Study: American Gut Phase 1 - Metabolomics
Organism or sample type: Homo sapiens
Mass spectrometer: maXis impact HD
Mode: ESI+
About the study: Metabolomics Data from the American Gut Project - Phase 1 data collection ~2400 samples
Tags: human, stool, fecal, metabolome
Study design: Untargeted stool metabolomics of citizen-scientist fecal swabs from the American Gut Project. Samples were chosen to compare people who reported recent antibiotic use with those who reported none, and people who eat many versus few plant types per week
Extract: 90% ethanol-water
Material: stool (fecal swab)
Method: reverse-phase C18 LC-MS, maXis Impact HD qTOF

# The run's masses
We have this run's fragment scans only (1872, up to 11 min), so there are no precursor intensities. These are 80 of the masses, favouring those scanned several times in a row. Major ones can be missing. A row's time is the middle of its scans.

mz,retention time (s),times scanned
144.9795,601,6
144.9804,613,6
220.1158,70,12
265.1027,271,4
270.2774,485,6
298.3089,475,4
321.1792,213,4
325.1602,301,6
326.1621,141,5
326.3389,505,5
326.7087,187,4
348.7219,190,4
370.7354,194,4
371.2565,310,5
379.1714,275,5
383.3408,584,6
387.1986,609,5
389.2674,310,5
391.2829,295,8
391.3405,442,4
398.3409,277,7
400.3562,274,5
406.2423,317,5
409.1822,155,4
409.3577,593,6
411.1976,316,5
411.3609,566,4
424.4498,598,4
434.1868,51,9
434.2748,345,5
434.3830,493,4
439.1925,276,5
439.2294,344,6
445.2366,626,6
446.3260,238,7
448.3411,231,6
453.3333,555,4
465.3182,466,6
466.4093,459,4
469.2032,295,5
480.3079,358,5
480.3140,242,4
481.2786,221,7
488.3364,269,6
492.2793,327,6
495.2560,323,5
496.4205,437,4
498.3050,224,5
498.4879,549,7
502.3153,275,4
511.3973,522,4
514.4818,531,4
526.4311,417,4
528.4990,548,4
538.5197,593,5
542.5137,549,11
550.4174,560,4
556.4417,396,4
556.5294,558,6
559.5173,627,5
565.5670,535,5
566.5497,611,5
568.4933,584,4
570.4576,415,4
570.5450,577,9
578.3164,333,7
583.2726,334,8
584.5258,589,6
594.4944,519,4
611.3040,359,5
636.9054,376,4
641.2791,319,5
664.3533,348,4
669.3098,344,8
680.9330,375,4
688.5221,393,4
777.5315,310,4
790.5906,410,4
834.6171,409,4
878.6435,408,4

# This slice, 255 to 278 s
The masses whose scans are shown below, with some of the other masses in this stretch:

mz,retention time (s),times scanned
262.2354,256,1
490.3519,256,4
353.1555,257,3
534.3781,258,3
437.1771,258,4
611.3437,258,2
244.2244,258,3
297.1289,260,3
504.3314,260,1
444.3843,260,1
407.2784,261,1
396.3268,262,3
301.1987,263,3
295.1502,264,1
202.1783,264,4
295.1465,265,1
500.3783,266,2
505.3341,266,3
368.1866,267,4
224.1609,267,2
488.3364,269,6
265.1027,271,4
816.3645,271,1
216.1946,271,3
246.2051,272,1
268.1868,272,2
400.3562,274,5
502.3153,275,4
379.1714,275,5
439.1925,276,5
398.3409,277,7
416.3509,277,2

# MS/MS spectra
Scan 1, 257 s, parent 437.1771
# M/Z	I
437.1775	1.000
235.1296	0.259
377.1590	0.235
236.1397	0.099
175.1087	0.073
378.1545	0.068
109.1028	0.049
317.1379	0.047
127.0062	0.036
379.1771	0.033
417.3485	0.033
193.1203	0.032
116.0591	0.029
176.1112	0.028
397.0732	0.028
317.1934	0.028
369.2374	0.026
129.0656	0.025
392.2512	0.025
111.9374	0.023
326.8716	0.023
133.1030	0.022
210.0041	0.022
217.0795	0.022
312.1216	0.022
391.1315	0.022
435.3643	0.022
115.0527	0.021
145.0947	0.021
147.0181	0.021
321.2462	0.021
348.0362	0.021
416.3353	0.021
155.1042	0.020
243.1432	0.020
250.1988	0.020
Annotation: Best ion formula, uncertain: C20H30NaO9+. A better scan would help confirm this. Estimated probability 0.89.
Assigned peaks: m/z 155.1042 C7H16NaO2+; m/z 175.1087 C10H16NaO+; m/z 193.1203 C10H18NaO2+; m/z 235.1296 C12H20NaO3+; m/z 236.1397 C14H20O3+•; m/z 317.1379 C18H21O5+; m/z 377.1590 C20H25O7+; m/z 437.1775 precursor

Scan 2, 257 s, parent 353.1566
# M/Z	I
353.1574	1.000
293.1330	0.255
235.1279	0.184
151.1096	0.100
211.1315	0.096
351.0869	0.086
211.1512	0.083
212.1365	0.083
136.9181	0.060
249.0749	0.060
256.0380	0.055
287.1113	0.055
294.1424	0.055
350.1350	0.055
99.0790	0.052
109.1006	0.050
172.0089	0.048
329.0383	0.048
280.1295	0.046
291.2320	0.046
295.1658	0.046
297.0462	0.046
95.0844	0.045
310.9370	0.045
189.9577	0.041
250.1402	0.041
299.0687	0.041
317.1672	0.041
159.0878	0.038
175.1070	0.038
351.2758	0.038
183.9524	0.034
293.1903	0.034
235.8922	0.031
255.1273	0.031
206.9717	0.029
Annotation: Best ion formula, uncertain: C16H26NaO7+.

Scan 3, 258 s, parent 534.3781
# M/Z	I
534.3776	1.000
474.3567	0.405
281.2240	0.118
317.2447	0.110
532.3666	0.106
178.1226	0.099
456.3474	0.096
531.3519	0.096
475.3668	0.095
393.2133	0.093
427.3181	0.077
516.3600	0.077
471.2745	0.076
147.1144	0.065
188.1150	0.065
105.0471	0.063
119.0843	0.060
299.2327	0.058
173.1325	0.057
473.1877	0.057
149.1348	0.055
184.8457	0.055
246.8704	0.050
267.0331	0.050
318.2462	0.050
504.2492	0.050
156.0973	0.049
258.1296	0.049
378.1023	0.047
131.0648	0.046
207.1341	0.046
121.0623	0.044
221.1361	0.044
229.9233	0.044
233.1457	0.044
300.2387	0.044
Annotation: Best ion formula, uncertain: C31H52NO6+. A better scan would help confirm this.

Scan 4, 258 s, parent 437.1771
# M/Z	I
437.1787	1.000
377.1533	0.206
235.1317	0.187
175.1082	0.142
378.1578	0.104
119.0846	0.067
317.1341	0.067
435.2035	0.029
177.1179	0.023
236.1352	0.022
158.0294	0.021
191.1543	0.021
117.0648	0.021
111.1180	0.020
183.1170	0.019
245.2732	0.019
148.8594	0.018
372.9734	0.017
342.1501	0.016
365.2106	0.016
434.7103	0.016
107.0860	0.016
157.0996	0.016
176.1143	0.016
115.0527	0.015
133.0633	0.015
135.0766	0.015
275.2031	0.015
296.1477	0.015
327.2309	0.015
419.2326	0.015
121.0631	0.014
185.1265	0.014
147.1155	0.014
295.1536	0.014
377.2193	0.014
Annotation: Ion formula C20H30NaO9+; adduct and structure open. A better scan would help confirm this. Estimated probability 0.93.
Assigned peaks: m/z 107.0860 C8H11+; m/z 119.0846 C9H11+; m/z 121.0631 C6H10NaO+; m/z 175.1082 C10H16NaO+; m/z 183.1170 C14H15+; m/z 235.1317 C14H19O3+; m/z 295.1536 C16H23O5+ (C4H7NaO4 lost); m/z 317.1341 C16H22NaO5+ (C4H8O4 lost); m/z 437.1787 precursor

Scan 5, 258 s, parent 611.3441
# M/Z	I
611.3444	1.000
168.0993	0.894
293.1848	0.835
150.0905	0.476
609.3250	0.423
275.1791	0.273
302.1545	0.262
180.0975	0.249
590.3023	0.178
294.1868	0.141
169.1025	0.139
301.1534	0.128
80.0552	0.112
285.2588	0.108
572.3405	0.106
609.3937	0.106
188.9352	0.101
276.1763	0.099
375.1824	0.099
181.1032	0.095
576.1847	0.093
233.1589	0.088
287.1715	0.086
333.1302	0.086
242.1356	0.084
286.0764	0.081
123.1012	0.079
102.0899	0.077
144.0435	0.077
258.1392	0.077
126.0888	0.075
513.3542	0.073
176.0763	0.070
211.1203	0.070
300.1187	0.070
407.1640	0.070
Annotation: Ion C33H47N4O7+, likely [M+H]+ of C33H46N4O7; structure open. A better scan would help confirm this. Estimated probability 0.76.
Assigned peaks: m/z 144.0435 C9H6NO+; m/z 150.0905 C9H12NO+; m/z 168.0993 C7H12N4O+•; m/z 180.0975 C5H14N3O4+; m/z 242.1356 C7H20N3O6+; m/z 275.1791 C21H23+; m/z 285.2588 C21H33+; m/z 287.1715 C12H23N4O4+; m/z 293.1848 C16H25N2O3+; m/z 300.1187 C12H18N3O6+; m/z 301.1534 C17H21N2O3+; m/z 302.1545 C21H20NO+; m/z 611.3444 precursor

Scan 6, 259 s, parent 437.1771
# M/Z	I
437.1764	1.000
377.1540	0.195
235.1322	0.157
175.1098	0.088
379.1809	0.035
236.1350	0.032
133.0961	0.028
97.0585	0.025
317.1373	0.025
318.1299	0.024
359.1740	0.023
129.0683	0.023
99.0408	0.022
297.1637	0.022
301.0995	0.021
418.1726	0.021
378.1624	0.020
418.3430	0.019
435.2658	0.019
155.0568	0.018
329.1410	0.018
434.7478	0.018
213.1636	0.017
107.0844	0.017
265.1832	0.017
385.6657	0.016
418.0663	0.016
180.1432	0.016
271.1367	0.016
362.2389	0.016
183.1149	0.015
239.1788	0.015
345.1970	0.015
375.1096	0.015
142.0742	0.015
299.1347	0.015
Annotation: Ion formula C20H30NaO9+; adduct and structure open. A better scan would help confirm this. Estimated probability 0.93.
Assigned peaks: m/z 99.0408 C3H8NaO2+; m/z 107.0844 C8H11+; m/z 175.1098 C10H16NaO+; m/z 213.1636 C16H21+; m/z 235.1322 C14H19O3+; m/z 239.1788 C18H23+; m/z 271.1367 C10H23O8+ (C10H7NaO lost); m/z 299.1347 C11H23O9+ (C9H7Na lost); m/z 318.1299 C14H22O8+•; m/z 377.1540 C18H26NaO7+ (C2H4O2 lost); m/z 378.1624 C18H27NaO7+•; m/z 437.1764 precursor

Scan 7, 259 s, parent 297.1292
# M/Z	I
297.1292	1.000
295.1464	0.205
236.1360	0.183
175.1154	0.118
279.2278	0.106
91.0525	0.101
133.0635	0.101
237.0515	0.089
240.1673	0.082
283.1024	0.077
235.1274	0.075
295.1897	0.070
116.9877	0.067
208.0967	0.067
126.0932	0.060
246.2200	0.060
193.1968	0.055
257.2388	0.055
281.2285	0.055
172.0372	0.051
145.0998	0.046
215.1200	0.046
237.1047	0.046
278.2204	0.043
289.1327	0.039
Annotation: Ion formula C13H22NaO6+; adduct and structure open. A better scan would help confirm this.

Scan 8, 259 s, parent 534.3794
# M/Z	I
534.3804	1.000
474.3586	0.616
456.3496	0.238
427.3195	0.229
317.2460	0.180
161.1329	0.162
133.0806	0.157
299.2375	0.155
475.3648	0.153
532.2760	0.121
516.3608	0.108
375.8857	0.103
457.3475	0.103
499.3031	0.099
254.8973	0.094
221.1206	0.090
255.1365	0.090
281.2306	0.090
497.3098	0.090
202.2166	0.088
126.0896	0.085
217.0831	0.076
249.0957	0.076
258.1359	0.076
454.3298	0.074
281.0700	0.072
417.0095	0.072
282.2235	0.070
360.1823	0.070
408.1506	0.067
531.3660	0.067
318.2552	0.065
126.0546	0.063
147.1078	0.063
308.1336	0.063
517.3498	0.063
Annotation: Best ion formula, uncertain: C31H52NO6+.

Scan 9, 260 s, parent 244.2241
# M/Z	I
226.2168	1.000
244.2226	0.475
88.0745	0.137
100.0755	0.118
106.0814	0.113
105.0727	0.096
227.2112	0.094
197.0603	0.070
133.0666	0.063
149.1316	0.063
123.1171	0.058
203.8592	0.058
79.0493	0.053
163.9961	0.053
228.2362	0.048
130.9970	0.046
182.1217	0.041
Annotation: Unassigned.

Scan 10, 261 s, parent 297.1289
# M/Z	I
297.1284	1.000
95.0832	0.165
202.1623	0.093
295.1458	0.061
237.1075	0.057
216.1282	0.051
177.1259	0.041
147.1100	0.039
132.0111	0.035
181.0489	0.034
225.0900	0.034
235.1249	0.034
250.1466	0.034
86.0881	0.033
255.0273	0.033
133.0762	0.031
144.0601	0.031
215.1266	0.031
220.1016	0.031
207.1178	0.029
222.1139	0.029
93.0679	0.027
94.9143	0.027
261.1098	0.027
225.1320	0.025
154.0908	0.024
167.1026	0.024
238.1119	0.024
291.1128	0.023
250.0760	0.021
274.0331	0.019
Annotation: Ion formula C13H22NaO6+; adduct and structure open. A better scan would help confirm this.

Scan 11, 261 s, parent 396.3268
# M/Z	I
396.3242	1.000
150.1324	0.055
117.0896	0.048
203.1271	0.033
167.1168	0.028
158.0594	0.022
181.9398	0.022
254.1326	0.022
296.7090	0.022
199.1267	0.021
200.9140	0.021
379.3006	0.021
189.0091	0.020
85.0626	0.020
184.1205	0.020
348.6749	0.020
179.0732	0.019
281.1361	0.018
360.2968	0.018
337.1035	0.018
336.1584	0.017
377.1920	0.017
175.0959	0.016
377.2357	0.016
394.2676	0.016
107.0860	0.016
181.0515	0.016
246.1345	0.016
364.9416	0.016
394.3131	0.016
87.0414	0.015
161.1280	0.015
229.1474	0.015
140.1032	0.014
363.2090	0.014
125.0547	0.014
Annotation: Mass differences fit NH3 to 379.3006. By mass alone: 107.0860 C8H11+.

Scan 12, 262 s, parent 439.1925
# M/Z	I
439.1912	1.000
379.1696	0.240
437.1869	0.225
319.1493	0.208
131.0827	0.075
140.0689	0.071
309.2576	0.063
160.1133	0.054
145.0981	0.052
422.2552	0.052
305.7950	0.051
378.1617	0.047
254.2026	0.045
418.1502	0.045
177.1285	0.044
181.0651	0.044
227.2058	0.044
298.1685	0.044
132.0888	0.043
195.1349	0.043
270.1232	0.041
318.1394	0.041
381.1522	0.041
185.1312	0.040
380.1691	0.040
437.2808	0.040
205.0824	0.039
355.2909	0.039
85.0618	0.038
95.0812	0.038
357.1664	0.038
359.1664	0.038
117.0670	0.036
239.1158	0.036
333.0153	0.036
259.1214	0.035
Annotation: Best ion formula, uncertain: C20H32NaO9+. A better scan would help confirm this.

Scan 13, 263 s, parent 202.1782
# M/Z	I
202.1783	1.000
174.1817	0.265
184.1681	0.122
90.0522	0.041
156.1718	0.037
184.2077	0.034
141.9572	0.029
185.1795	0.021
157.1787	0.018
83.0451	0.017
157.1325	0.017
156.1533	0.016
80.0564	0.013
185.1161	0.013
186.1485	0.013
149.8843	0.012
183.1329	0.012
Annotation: Mass differences fit H2O to 184.1681, CH2O2 to 156.1718.

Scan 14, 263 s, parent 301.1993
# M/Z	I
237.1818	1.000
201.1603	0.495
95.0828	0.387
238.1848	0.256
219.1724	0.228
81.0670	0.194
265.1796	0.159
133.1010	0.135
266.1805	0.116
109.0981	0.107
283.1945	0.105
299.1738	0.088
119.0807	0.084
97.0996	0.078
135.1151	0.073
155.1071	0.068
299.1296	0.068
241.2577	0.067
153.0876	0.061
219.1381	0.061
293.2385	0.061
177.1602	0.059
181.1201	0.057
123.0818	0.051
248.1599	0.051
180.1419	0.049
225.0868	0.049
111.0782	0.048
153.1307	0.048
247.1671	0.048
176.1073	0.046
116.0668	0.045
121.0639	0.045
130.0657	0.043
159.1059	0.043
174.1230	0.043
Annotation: Best ion formula, uncertain: C16H29O5+. A better scan would help confirm this. Some main peaks are unassigned, so the spectrum may be mixed.

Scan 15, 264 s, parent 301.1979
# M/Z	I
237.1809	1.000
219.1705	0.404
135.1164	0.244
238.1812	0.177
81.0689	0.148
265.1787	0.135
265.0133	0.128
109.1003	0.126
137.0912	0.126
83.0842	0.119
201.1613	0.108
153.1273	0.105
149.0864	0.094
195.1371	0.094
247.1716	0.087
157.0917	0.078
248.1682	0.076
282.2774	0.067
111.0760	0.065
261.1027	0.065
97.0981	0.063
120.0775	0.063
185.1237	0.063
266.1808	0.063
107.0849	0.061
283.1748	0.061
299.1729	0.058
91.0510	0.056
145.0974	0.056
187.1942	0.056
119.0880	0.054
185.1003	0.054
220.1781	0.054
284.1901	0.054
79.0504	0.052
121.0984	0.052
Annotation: Mass differences fit CH2O2 + H2O to 237.1809. By mass alone: 135.1164 C10H15+, 109.1003 C8H13+, 107.0849 C8H11+, 81.0689 C6H9+.

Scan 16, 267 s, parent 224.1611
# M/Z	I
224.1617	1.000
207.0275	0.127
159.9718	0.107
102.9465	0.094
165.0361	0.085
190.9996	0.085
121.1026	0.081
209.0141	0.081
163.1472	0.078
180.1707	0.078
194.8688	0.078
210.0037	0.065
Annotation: Best ion formula, uncertain: C11H23NNaO2+. Another ion of the same compound would help confirm this.

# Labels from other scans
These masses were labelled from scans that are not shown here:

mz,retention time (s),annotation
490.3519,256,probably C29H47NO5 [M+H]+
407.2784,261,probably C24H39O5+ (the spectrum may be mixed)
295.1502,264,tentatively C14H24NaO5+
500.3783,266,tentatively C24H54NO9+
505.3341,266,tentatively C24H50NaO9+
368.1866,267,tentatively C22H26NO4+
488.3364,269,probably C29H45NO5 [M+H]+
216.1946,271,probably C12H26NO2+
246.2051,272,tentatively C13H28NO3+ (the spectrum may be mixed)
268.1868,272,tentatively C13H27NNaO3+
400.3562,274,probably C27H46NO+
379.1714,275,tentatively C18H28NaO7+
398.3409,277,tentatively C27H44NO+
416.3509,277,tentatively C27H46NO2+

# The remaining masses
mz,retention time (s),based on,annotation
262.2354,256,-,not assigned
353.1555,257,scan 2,tentatively C16H26NaO7+
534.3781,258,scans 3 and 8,tentatively C31H52NO6+
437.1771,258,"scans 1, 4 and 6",tentatively C20H30NaO9+
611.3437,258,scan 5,probably C33H46N4O7 [M+H]+
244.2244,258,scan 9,not assigned
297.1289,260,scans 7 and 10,probably C13H22NaO6+
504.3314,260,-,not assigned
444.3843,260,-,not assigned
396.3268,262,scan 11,not assigned
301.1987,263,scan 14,tentatively C16H29O5+ (the spectrum may be mixed)
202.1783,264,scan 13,not assigned
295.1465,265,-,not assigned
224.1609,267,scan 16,tentatively C11H23NNaO2+
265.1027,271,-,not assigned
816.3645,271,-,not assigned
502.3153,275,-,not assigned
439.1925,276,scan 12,tentatively C20H32NaO9+